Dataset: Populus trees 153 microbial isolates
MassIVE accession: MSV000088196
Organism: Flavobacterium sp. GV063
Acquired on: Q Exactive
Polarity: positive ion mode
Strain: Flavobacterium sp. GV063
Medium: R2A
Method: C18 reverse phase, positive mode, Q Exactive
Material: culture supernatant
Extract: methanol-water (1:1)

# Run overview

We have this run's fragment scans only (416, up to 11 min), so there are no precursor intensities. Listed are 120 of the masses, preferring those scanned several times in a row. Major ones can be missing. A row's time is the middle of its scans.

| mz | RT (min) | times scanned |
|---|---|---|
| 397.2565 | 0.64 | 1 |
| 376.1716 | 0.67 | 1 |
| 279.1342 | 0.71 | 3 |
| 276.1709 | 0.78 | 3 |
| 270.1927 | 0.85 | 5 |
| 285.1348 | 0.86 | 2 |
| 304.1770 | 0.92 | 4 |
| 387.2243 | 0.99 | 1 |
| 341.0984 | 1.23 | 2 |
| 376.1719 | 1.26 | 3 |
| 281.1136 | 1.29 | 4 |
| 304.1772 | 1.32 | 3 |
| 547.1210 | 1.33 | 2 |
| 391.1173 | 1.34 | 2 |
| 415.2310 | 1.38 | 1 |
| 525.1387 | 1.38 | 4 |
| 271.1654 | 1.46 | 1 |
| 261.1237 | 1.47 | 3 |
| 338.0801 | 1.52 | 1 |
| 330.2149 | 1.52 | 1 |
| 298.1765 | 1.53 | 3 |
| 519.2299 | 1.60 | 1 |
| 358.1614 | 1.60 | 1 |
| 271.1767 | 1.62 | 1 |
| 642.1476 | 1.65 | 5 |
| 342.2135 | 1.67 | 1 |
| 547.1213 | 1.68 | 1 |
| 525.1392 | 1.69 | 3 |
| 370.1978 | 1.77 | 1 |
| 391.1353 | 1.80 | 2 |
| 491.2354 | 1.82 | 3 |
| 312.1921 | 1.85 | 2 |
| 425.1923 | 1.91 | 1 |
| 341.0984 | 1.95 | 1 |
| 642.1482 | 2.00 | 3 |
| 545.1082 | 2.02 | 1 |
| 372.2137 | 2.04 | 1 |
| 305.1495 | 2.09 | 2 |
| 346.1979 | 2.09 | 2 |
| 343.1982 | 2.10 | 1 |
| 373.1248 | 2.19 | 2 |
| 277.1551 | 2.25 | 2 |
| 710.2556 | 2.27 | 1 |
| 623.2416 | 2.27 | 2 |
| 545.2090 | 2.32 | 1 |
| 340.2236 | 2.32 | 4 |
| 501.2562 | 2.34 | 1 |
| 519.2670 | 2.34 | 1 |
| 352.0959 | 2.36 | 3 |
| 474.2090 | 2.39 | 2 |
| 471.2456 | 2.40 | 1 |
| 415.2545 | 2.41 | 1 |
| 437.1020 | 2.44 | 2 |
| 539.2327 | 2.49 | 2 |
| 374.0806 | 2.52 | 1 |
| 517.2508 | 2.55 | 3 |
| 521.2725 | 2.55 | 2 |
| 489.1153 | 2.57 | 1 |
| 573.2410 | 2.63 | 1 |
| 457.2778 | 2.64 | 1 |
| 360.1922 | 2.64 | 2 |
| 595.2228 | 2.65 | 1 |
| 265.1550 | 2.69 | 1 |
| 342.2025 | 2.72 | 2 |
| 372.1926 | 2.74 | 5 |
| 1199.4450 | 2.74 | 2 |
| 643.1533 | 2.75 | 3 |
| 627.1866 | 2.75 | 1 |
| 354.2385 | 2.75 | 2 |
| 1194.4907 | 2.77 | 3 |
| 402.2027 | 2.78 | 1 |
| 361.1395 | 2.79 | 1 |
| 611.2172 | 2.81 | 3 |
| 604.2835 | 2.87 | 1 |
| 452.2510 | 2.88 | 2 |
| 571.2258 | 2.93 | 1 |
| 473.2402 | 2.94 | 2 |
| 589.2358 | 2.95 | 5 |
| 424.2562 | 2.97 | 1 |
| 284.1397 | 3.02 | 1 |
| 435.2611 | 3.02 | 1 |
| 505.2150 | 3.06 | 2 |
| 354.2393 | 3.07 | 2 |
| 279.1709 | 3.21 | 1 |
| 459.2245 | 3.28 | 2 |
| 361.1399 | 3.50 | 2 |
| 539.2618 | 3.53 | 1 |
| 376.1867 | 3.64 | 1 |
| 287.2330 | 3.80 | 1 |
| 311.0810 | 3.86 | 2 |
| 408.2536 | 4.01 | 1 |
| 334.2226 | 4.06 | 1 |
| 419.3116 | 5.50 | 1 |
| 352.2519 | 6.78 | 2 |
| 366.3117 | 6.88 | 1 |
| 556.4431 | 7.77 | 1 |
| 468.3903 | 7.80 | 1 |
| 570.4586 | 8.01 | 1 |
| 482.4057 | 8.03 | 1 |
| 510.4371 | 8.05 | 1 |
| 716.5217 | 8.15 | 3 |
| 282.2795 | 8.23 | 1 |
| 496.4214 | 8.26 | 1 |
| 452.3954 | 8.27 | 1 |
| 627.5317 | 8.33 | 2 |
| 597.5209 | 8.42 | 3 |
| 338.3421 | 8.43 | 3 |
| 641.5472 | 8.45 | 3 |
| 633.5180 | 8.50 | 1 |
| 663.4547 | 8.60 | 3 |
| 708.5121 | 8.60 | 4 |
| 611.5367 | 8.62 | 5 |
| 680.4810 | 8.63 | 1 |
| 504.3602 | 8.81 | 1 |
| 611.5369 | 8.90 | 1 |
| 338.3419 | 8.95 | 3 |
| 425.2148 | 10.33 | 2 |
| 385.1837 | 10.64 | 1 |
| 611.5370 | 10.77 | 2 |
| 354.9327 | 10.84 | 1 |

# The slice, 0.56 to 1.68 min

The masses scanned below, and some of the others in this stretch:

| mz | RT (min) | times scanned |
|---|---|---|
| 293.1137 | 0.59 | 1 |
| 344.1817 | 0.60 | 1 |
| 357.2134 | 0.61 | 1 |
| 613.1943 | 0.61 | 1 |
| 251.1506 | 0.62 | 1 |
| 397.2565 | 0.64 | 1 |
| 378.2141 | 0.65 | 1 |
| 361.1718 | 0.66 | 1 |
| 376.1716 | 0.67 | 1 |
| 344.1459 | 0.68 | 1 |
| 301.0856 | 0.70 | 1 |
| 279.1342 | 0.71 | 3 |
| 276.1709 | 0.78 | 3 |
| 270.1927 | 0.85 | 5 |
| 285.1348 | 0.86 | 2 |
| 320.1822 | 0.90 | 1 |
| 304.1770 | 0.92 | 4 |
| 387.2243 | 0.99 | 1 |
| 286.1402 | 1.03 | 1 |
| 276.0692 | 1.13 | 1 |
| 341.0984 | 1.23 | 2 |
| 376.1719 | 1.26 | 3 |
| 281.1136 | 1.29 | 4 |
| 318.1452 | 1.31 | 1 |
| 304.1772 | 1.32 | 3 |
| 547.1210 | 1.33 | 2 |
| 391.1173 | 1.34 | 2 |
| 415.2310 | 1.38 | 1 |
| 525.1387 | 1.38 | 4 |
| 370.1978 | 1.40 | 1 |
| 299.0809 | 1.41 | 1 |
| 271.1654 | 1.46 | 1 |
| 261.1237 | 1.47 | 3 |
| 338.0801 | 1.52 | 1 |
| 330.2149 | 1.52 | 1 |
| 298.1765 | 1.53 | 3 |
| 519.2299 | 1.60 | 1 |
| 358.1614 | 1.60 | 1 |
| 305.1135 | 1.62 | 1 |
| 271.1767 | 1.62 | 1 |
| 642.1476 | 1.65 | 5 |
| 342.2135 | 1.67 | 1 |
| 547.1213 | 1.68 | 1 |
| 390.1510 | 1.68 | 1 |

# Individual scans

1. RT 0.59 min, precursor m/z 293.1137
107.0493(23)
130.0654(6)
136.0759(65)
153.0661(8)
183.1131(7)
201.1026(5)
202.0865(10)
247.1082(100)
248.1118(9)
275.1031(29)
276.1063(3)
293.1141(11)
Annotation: C14H17N2O5+; most likely C14H16N2O5 as [M+H]+. No structure assigned. Likely class: Carboxylic acids and derivatives.
Chance of each structure for C14H16N2O5 [M+H]+:
17% O=C(O)CCC1NC(=O)C(Cc2ccc(O)cc2)NC1=O (in silico)
83% other
Peak assignments:
m/z 293.1141 C14H17N2O5+ precursor
m/z 275.1031 C14H15N2O4+ (loss of H2O)
m/z 247.1082 C13H15N2O3+ (loss of CH2O2)
m/z 202.0865 C12H12NO2+ (loss of C2H5NO3)
m/z 201.1026 C12H13N2O+ (loss of C2H4O4)
m/z 153.0661 C7H9N2O2+ (loss of C7H8O3)
m/z 136.0759 C8H10NO+ (loss of C6H7NO4)
m/z 130.0654 C9H8N+ (loss of C5H9NO5)
m/z 107.0493 C7H7O+ (loss of C7H10N2O4)

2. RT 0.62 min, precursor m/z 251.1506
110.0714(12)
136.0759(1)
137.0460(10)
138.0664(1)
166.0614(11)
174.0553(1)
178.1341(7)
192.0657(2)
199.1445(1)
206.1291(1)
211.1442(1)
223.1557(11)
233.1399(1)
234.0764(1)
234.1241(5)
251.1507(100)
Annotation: C12H19N4O2+; most likely C12H18N4O2 as [M+H]+. No structure assigned.
Chance of each structure for C12H18N4O2 [M+H]+:
20% Cyclo(histidyl-leucyl), CC(C)CC1NC(=O)C(Cc2cnc[nH]2)NC1=O
80% other
Peak assignments:
m/z 251.1507 C12H19N4O2+ precursor
m/z 234.1241 C12H16N3O2+ (loss of NH3)
m/z 233.1399 C12H17N4O+ (loss of H2O)
m/z 223.1557 C11H19N4O+ (loss of CO)
m/z 211.1442 C11H19N2O2+ (loss of CN2)
m/z 206.1291 C11H16N3O+ (loss of CH3NO)
m/z 178.1341 C10H16N3+ (loss of C2H3NO2)
m/z 166.0614 C7H8N3O2+ (loss of C5H11N)
m/z 138.0664 C6H8N3O+ (loss of C6H11NO)
m/z 137.0460 C5H5N4O+ (loss of C7H14O)
m/z 136.0759 C8H10NO+ (loss of C4H9N3O)
m/z 110.0714 C5H8N3+ (loss of C7H11NO2)

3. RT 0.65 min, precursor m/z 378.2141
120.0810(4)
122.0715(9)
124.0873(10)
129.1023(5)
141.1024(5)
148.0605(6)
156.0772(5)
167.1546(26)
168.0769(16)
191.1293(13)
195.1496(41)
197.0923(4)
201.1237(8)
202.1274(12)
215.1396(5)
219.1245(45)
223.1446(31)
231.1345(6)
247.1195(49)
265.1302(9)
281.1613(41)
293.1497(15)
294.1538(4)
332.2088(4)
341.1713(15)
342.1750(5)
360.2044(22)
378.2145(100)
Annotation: Ion formula probably C18H28N5O4+.
Peak assignments:
m/z 378.2145 C18H28N5O4+ precursor
m/z 360.2044 C18H26N5O3+ (loss of H2O)
m/z 332.2088 C17H26N5O2+ (loss of CH2O2)
m/z 293.1497 C15H21N2O4+ (loss of C3H7N3)
m/z 281.1613 C13H21N4O3+ (loss of C5H7NO)
m/z 265.1302 C12H17N4O3+ (loss of C6H11NO)
m/z 247.1195 C12H15N4O2+ (loss of C6H13NO2)
m/z 231.1345 C10H19N2O4+ (loss of C8H9N3)
m/z 223.1446 C12H19N2O2+ (loss of C6H9N3O2)
m/z 219.1245 C11H15N4O+ (loss of C7H13NO3)
m/z 215.1396 C10H19N2O3+ (loss of C8H9N3O)
m/z 201.1237 C9H17N2O3+ (loss of C9H11N3O)
m/z 197.0923 C9H13N2O3+ (loss of C9H15N3O)
m/z 195.1496 C11H19N2O+ (loss of C7H9N3O3)
m/z 191.1293 C10H15N4+ (loss of C8H13NO4)
m/z 168.0769 C7H10N3O2+
m/z 167.1546 C10H19N2+
m/z 156.0772 C6H10N3O2+
m/z 148.0605 C5H10NO4+
m/z 141.1024 C7H13N2O+
m/z 129.1023 C6H13N2O+
m/z 124.0873 C6H10N3+
m/z 122.0715 C6H8N3+
m/z 120.0810 C8H10N+

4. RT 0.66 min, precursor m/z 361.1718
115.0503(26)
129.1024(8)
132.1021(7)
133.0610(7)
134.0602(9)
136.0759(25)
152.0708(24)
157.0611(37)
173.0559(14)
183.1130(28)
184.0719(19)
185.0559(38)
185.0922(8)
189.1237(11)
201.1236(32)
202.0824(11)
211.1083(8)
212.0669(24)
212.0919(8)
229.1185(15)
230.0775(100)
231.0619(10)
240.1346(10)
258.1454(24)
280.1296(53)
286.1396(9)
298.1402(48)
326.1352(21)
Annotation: C14H25N4O7+; most likely C14H24N4O7 as [M+H]+. No structure assigned.
Peak assignments:
m/z 326.1352 C14H20N3O6+ (loss of H2O + NH3)
m/z 298.1402 C13H20N3O5+ (loss of CH5NO2)
m/z 286.1396 C12H20N3O5+ (loss of C2H5NO2)
m/z 280.1296 C13H18N3O4+
m/z 258.1454 C11H20N3O4+ (loss of C3H5NO3)
m/z 240.1346 C11H18N3O3+ (loss of C3H7NO4)
m/z 231.0619 C8H11N2O6+ (loss of C6H14N2O)
m/z 230.0775 C8H12N3O5+ (loss of C6H13NO2)
m/z 229.1185 C10H17N2O4+ (loss of C4H8N2O3)
m/z 212.0919 C10H14NO4+ (loss of C4H11N3O3)
m/z 212.0669 C8H10N3O4+ (loss of C6H15NO3)
m/z 211.1083 C10H15N2O3+ (loss of C4H10N2O4)
m/z 202.0824 C7H12N3O4+ (loss of C7H13NO3)
m/z 201.1236 C9H17N2O3+ (loss of C5H8N2O4)
m/z 189.1237 C8H17N2O3+ (loss of C6H8N2O4)
m/z 185.0922 C8H13N2O3+ (loss of C6H12N2O4)
m/z 185.0559 C7H9N2O4+ (loss of C7H16N2O3)
m/z 184.0719 C7H10N3O3+ (loss of C7H15NO4)
m/z 183.1130 C9H15N2O2+ (loss of C5H10N2O5)
m/z 173.0559 C6H9N2O4+ (loss of C8H16N2O3)
m/z 157.0611 C6H9N2O3+
m/z 152.0708 C8H10NO2+
m/z 136.0759 C8H10NO+
m/z 134.0602 C8H8NO+
m/z 133.0610 C4H9N2O3+
m/z 132.1021 C6H14NO2+
m/z 129.1024 C6H13N2O+
m/z 115.0503 C4H7N2O2+

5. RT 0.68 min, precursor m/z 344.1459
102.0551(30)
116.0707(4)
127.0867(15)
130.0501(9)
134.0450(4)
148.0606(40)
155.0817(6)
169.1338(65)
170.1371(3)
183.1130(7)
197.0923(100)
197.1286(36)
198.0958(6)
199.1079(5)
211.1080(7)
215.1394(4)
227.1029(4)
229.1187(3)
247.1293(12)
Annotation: Comes out with scan 4, and together they fit one molecule, C14H24N4O7, as [M+H]+ there and [M+H-NH3]+ here. So this ion is probably C14H22N3O7+.
Peak assignments:
m/z 247.1293 C10H19N2O5+ (loss of C4H3NO2)
m/z 227.1029 C10H15N2O4+ (loss of C4H7NO3)
m/z 215.1394 C10H19N2O3+ (loss of C4H3NO4)
m/z 211.1080 C10H15N2O3+ (loss of C4H7NO4)
m/z 199.1079 C9H15N2O3+ (loss of C5H7NO4)
m/z 197.1286 C10H17N2O2+ (loss of C4H5NO5)
m/z 197.0923 C9H13N2O3+ (loss of C5H9NO4)
m/z 183.1130 C9H15N2O2+ (loss of C5H7NO5)
m/z 169.1338 C9H17N2O+ (loss of C5H5NO6)
m/z 155.0817 C7H11N2O2+ (loss of C7H11NO5)
m/z 148.0606 C5H10NO4+ (loss of C9H12N2O3)
m/z 134.0450 C4H8NO4+
m/z 130.0501 C5H8NO3+
m/z 127.0867 C6H11N2O+
m/z 116.0707 C5H10NO2+
m/z 102.0551 C4H8NO2+

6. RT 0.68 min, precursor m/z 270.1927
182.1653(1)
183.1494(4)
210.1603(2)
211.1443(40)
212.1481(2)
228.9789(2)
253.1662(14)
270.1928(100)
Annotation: C12H24N5O2+; most likely C12H23N5O2 as [M+H]+. No structure assigned.
Chance of each structure for C12H23N5O2 [M+H]+:
42% cyclo(L-Leu-Arg), CC(C)CC1NC(=O)C(CCCNC(=N)N)NC1=O
4% CCC(C)C1NC(=O)C(CCCNC(=N)N)NC1=O (in silico)
54% other
Peak assignments:
m/z 270.1928 C12H24N5O2+ precursor
m/z 253.1662 C12H21N4O2+ (loss of NH3)
m/z 211.1443 C11H19N2O2+ (loss of CH5N3)
m/z 183.1494 C10H19N2O+ (loss of C2H5N3O)

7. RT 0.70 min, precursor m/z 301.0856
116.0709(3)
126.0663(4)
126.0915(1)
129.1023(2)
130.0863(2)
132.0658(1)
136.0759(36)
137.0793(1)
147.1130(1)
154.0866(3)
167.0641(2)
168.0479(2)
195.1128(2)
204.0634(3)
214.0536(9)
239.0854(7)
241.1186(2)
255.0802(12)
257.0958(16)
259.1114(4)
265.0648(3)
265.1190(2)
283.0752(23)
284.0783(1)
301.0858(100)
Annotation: Ion formula probably C12H17N2O5S+.
Peak assignments:
m/z 301.0858 C12H17N2O5S+ precursor
m/z 283.0752 C12H15N2O4S+ (loss of H2O)
m/z 265.0648 C12H13N2O3S+ (loss of 2 H2O)
m/z 257.0958 C11H17N2O3S+ (loss of CO2)
m/z 255.0802 C11H15N2O3S+ (loss of CH2O2)
m/z 241.1186 C11H17N2O4+ (loss of COS)
m/z 239.0854 C11H15N2O2S+ (loss of CH2O3)
m/z 214.0536 C9H12NO3S+ (loss of C3H5NO2)
m/z 195.1128 C10H15N2O2+ (loss of C2H2O3S)
m/z 168.0479 C8H10NOS+ (loss of C4H7NO4)
m/z 167.0641 C8H11N2S+ (loss of C4H6O5)
m/z 154.0866 C8H12NO2+ (loss of C4H5NO3S)
m/z 136.0759 C8H10NO+ (loss of C4H7NO4S)
m/z 130.0863 C6H12NO2+ (loss of C6H5NO3S)
m/z 129.1023 C6H13N2O+ (loss of C6H4O4S)
m/z 116.0709 C5H10NO2+ (loss of C7H7NO3S)

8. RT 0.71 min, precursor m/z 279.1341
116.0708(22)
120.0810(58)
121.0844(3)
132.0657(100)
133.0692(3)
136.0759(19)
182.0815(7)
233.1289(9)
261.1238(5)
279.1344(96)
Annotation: C14H19N2O4+; most likely C14H18N2O4 as [M+H]+. No structure assigned.
Chance of each structure for C14H18N2O4 [M+H]+:
13% tyrosyl-proline, NC(Cc1ccc(O)cc1)C(=O)N1CCCC1C(=O)O
11% NC(Cc1ccccc1)C(=O)N1CC(O)CC1C(=O)O
76% other
Peak assignments:
m/z 279.1344 C14H19N2O4+ precursor
m/z 261.1238 C14H17N2O3+ (loss of H2O)
m/z 233.1289 C13H17N2O2+ (loss of CH2O2)
m/z 182.0815 C9H12NO3+ (loss of C5H7NO)
m/z 136.0759 C8H10NO+ (loss of C6H9NO3)
m/z 132.0657 C5H10NO3+ (loss of C9H9NO)
m/z 120.0810 C8H10N+ (loss of C6H9NO4)
m/z 116.0708 C5H10NO2+ (loss of C9H9NO2)

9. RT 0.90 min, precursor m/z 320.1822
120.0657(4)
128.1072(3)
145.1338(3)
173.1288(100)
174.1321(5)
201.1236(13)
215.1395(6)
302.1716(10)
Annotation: C13H26N3O6+; most likely C13H25N3O6 as [M+H]+. No structure assigned.
Chance of each structure for C13H25N3O6 [M+H]+:
6% Ser-Leu-Thr, CC(C)CC(NC(=O)C(N)CO)C(=O)NC(C(=O)O)C(C)O
4% Ser-Ile-Thr, CCC(C)C(NC(=O)C(N)CO)C(=O)NC(C(=O)O)C(C)O
90% other
Peak assignments:
m/z 302.1716 C13H24N3O5+ (loss of H2O)
m/z 215.1395 C10H19N2O3+ (loss of C3H7NO3)
m/z 201.1236 C9H17N2O3+ (loss of C4H9NO3)
m/z 173.1288 C8H17N2O2+ (loss of C5H9NO4)

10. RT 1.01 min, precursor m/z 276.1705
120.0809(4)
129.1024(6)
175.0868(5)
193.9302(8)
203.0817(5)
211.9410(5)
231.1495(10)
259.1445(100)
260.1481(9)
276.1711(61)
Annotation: C15H22N3O2+; most likely C15H21N3O2 as [M+H]+. No structure assigned.
Chance of each structure for C15H21N3O2 [M+H]+:
39% 3-(4-aminobutyl)-6-benzylpiperazine-2,5-dione, NCCCCC1NC(=O)C(Cc2ccccc2)NC1=O
61% other
Peak assignments:
m/z 276.1711 C15H22N3O2+ precursor
m/z 259.1445 C15H19N2O2+ (loss of NH3)
m/z 231.1495 C14H19N2O+ (loss of CH3NO)
m/z 203.0817 C11H11N2O2+ (loss of C4H11N)
m/z 175.0868 C10H11N2O+ (loss of C5H11NO)
m/z 129.1024 C6H13N2O+ (loss of C9H9NO)
m/z 120.0809 C8H10N+ (loss of C7H12N2O2)

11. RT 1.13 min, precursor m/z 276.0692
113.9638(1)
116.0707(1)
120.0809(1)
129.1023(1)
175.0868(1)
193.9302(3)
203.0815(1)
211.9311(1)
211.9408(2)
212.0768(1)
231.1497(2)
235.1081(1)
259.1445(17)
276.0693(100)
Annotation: Small ions: 116.0707 C5H10NO2+.

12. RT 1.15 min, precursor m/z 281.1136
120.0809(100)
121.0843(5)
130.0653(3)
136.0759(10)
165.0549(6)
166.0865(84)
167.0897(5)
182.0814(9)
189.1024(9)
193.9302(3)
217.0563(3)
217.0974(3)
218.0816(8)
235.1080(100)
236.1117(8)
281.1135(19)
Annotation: C13H16N2O5, [M+H]+: Asp-Phe or an isomer (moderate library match). NC(CC(=O)O)C(=O)NC(Cc1ccccc1)C(=O)O.
Peak assignments:
m/z 281.1135 C13H17N2O5+ precursor
m/z 235.1080 C12H15N2O3+ (loss of CH2O2)
m/z 217.0974 C12H13N2O2+ (loss of CH2O2 + H2O)
m/z 166.0865 C9H12NO2+ (loss of C4H5NO3)
m/z 130.0653 C9H8N+ (loss of C4H9NO5)
m/z 120.0809 C8H10N+ (loss of C5H7NO5)

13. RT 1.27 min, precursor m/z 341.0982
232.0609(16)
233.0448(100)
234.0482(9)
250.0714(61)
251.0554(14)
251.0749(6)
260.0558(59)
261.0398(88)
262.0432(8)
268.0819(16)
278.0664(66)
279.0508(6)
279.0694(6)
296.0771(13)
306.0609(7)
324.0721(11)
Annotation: The ion is C14H17N2O8+.
Peak assignments:
m/z 324.0721 C14H14NO8+ (loss of NH3)
m/z 306.0609 C14H12NO7+ (loss of H2O + NH3)
m/z 296.0771 C13H14NO7+ (loss of CH3NO)
m/z 279.0508 C13H11O7+ (loss of CH6N2O)
m/z 278.0664 C13H12NO6+ (loss of CH5NO2)
m/z 268.0819 C12H14NO6+ (loss of C2H3NO2)
m/z 261.0398 C13H9O6+
m/z 260.0558 C13H10NO5+
m/z 251.0554 C12H11O6+ (loss of C2H6N2O2)
m/z 250.0714 C12H12NO5+ (loss of C2H5NO3)
m/z 233.0448 C12H9O5+ (loss of C2H8N2O3)
m/z 232.0609 C12H10NO4+ (loss of C2H7NO4)

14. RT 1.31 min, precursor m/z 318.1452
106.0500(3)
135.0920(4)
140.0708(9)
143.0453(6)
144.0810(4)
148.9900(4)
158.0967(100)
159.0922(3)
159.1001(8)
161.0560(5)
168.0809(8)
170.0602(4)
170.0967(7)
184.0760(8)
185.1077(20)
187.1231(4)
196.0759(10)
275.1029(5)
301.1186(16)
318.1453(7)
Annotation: C16H20N3O4+; most likely C16H19N3O4 as [M+H]+. No structure assigned.
Chance of each structure for C16H19N3O4 [M+H]+:
14% CC1NC(C(=O)NC(CO)C(=O)O)Cc2c1[nH]c1ccccc21 (in silico)
86% other
Peak assignments:
m/z 318.1453 C16H20N3O4+ precursor
m/z 301.1186 C16H17N2O4+ (loss of NH3)
m/z 275.1029 C14H15N2O4+ (loss of C2H5N)
m/z 196.0759 C13H10NO+ (loss of C3H10N2O3)
m/z 185.1077 C12H13N2+ (loss of C4H7NO4)
m/z 184.0760 C12H10NO+ (loss of C4H10N2O3)
m/z 170.0967 C12H12N+ (loss of C4H8N2O4)
m/z 168.0809 C12H10N+ (loss of C4H10N2O4)
m/z 161.0560 C5H9N2O4+ (loss of C11H11N)
m/z 158.0967 C11H12N+ (loss of C5H8N2O4)
m/z 144.0810 C10H10N+ (loss of C6H10N2O4)
m/z 143.0453 C5H7N2O3+ (loss of C11H13NO)
m/z 140.0708 C7H10NO2+ (loss of C9H10N2O2)

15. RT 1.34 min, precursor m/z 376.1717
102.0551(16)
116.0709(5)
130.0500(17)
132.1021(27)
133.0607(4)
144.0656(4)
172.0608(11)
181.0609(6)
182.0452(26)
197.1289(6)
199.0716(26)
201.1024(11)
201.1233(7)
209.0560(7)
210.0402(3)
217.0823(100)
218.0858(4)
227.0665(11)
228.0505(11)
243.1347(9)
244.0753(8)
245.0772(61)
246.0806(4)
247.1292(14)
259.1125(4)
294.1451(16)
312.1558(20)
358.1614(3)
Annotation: C15H26N3O8+; most likely C15H25N3O8 as [M+H]+. No structure assigned.
Peak assignments:
m/z 312.1558 C14H22N3O5+ (loss of CH2O2 + H2O)
m/z 294.1451 C14H20N3O4+
m/z 247.1292 C10H19N2O5+ (loss of C5H7NO3)
m/z 245.0772 C9H13N2O6+ (loss of C6H13NO2)
m/z 243.1347 C11H19N2O4+ (loss of C4H7NO4)
m/z 228.0505 C9H10NO6+ (loss of C6H16N2O2)
m/z 227.0665 C9H11N2O5+ (loss of C6H15NO3)
m/z 217.0823 C8H13N2O5+ (loss of C7H13NO3)
m/z 201.1233 C9H17N2O3+ (loss of C6H9NO5)
m/z 201.1024 C12H13N2O+
m/z 199.0716 C8H11N2O4+ (loss of C7H15NO4)
m/z 197.1289 C10H17N2O2+ (loss of C5H9NO6)
m/z 182.0452 C8H8NO4+ (loss of C7H18N2O4)
m/z 181.0609 C8H9N2O3+ (loss of C7H17NO5)
m/z 172.0608 C7H10NO4+
m/z 133.0607 C4H9N2O3+
m/z 132.1021 C6H14NO2+
m/z 130.0500 C5H8NO3+
m/z 116.0709 C5H10NO2+
m/z 102.0551 C4H8NO2+

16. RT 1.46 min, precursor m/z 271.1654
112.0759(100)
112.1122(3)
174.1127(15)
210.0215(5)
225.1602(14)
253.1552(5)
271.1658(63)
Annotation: C13H23N2O4+; most likely C13H22N2O4 as [M+H]+. No structure assigned. Likely class: Carboxylic acids and derivatives.
Peak assignments:
m/z 271.1658 C13H23N2O4+ precursor
m/z 253.1552 C13H21N2O3+ (loss of H2O)
m/z 225.1602 C12H21N2O2+ (loss of CH2O2)
m/z 174.1127 C8H16NO3+ (loss of C5H7NO)
m/z 112.0759 C6H10NO+ (loss of C7H13NO3)

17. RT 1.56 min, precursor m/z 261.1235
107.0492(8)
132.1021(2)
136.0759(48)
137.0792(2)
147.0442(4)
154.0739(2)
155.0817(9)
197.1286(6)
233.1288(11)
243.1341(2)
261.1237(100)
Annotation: Formula C14H16N2O3, ion [M+H]+. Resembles cyclo(tyrosyl-prolyl) (O=C1C(Cc2ccc(O)cc2)N=C(O)C2CCCN12) but not peak for peak; possibly an isomer.
Peak assignments:
m/z 261.1237 C14H17N2O3+ precursor
m/z 233.1288 C13H17N2O2+ (loss of CO)
m/z 155.0817 C7H11N2O2+ (loss of C7H6O)
m/z 147.0442 C9H7O2+ (loss of C5H10N2O)
m/z 136.0759 C8H10NO+ (loss of C6H7NO2)
m/z 107.0492 C7H7O+ (loss of C7H10N2O2)

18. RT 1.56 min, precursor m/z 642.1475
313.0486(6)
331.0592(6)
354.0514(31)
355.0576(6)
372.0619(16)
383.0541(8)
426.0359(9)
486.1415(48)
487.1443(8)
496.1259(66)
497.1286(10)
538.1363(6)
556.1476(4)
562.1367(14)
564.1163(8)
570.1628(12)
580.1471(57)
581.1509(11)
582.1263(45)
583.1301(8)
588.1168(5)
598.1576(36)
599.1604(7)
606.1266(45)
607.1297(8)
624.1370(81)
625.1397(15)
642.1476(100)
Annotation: The ion is best explained as C24H30F2NO17+.
Peak assignments:
m/z 642.1476 C24H30F2NO17+ precursor
m/z 624.1370 C24H28F2NO16+ (loss of H2O)
m/z 606.1266 C24H26F2NO15+ (loss of 2 H2O)
m/z 598.1576 C23H30F2NO15+ (loss of CO2)
m/z 588.1168 C24H24F2NO14+ (loss of 3 H2O)
m/z 582.1263 C22H26F2NO15+ (loss of C2H4O2)
m/z 580.1471 C23H28F2NO14+ (loss of CH2O3)
m/z 570.1628 C22H30F2NO14+ (loss of C2O3)
m/z 564.1163 C22H24F2NO14+ (loss of C2H6O3)
m/z 562.1367 C23H26F2NO13+ (loss of CH4O4)
m/z 556.1476 C21H28F2NO14+ (loss of C3H2O3)
m/z 538.1363 C21H26F2NO13+ (loss of C3H4O4)
m/z 354.0514 C7H16NO15+
m/z 331.0592 C20H11O5+

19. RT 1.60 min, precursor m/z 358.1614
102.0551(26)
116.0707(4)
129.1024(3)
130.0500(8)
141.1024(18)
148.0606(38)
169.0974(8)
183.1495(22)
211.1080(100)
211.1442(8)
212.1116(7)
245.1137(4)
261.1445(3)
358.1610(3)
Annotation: Ion formula probably C15H24N3O7+.
Peak assignments:
m/z 358.1610 C15H24N3O7+ precursor
m/z 211.1442 C11H19N2O2+ (loss of C4H5NO5)
m/z 211.1080 C10H15N2O3+ (loss of C5H9NO4)
m/z 183.1495 C10H19N2O+ (loss of C5H5NO6)
m/z 169.0974 C8H13N2O2+ (loss of C7H11NO5)
m/z 148.0606 C5H10NO4+
m/z 141.1024 C7H13N2O+
m/z 130.0500 C5H8NO3+
m/z 116.0707 C5H10NO2+
m/z 102.0551 C4H8NO2+

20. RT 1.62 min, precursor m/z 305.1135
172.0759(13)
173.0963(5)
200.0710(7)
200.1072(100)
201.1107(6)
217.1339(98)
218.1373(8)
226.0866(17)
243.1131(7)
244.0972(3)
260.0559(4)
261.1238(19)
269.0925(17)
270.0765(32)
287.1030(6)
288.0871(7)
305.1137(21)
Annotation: The ion is C15H17N2O5+.
Peak assignments:
m/z 305.1137 C15H17N2O5+ precursor
m/z 288.0871 C15H14NO5+ (loss of NH3)
m/z 287.1030 C15H15N2O4+ (loss of H2O)
m/z 270.0765 C15H12NO4+ (loss of H2O + NH3)
m/z 269.0925 C15H13N2O3+ (loss of 2 H2O)
m/z 261.1238 C14H17N2O3+ (loss of CO2)
m/z 260.0559 C13H10NO5+ (loss of C2H7N)
m/z 243.1131 C14H15N2O2+ (loss of CH2O3)
m/z 226.0866 C14H12NO2+ (loss of CH5NO3)
m/z 217.1339 C13H17N2O+ (loss of C2O4)
m/z 200.1072 C13H14NO+ (loss of C2H3NO4)
m/z 200.0710 C12H10NO2+ (loss of C3H7NO3)
m/z 173.0963 C12H13O+ (loss of C3H4N2O4)
m/z 172.0759 C11H10NO+ (loss of C4H7NO4)

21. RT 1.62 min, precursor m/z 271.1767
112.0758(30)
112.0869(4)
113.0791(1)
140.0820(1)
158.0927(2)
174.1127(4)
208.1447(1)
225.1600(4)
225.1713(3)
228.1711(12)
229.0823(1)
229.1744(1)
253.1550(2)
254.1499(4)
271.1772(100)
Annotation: Ion formula probably C12H23N4O3+.
Peak assignments:
m/z 271.1772 C12H23N4O3+ precursor
m/z 254.1499 C12H20N3O3+ (loss of NH3)
m/z 228.1711 C11H22N3O2+ (loss of HNCO)
m/z 225.1713 C11H21N4O+ (loss of CH2O2)
m/z 174.1127 C8H16NO3+ (loss of C4H7N3)
m/z 158.0927 C6H12N3O2+ (loss of C6H11NO)
m/z 112.0869 C5H10N3+ (loss of C7H13NO3)
m/z 112.0758 C6H10NO+ (loss of C6H13N3O2)

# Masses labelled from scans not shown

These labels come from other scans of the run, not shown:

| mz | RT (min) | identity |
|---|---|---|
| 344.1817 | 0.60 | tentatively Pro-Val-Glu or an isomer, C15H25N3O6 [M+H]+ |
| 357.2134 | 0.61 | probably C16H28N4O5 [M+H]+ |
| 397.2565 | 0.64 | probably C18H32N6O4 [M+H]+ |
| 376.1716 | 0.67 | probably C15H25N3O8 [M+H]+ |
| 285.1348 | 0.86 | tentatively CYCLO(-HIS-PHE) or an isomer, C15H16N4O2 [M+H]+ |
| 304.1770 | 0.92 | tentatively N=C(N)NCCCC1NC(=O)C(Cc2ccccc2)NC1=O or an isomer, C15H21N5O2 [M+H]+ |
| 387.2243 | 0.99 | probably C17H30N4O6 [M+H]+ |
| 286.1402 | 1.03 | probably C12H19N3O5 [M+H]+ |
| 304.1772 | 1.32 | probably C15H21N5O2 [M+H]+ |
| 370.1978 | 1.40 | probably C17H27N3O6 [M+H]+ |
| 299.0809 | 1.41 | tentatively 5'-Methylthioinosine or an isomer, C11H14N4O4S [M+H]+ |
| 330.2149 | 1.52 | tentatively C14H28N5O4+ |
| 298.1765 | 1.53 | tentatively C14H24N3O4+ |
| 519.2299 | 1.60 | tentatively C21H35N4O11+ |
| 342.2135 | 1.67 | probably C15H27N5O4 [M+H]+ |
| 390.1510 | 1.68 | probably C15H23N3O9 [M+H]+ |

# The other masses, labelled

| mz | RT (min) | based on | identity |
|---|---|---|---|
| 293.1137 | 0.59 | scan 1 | probably C14H16N2O5 [M+H]+ |
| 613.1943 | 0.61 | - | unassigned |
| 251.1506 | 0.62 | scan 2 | probably C12H18N4O2 [M+H]+ |
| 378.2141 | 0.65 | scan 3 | tentatively C18H28N5O4+ |
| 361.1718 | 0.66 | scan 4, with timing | probably [M+NH4]+ of the molecule that gives 344.1459 (C14H21N3O7) |
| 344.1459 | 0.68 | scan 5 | probably C14H21N3O7 [M+H]+ |
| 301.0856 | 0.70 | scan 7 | tentatively C12H17N2O5S+ |
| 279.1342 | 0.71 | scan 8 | probably C14H18N2O4 [M+H]+ |
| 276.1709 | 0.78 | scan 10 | probably C15H21N3O2 [M+H]+ |
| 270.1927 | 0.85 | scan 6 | probably C12H23N5O2 [M+H]+ |
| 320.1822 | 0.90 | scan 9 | probably C13H25N3O6 [M+H]+ |
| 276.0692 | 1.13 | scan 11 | unassigned |
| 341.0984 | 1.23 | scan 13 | C14H17N2O8+ |
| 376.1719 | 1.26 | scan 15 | probably C15H25N3O8 [M+H]+ |
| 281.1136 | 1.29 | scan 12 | tentatively Asp-Phe or an isomer, C13H16N2O5 [M+H]+ |
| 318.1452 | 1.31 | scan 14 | probably C16H19N3O4 [M+H]+ |
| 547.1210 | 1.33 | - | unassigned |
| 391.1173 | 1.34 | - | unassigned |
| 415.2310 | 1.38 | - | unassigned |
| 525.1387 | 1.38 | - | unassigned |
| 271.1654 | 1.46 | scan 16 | probably C13H22N2O4 [M+H]+ |
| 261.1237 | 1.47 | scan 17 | tentatively cyclo(tyrosyl-prolyl) or an isomer, C14H16N2O3 [M+H]+ |
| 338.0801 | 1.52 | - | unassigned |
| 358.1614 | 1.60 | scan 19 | tentatively C15H24N3O7+ |
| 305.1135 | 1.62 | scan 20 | C15H17N2O5+ |
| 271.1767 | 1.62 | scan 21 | tentatively C12H23N4O3+ |
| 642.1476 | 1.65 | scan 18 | C24H30F2NO17+ |
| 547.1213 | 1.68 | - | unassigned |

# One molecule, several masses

- At 0.68 min, 2 masses probably come from one molecule, C14H21N3O7: 344.1459 [M+H]+ and 361.1718 [M+NH4]+.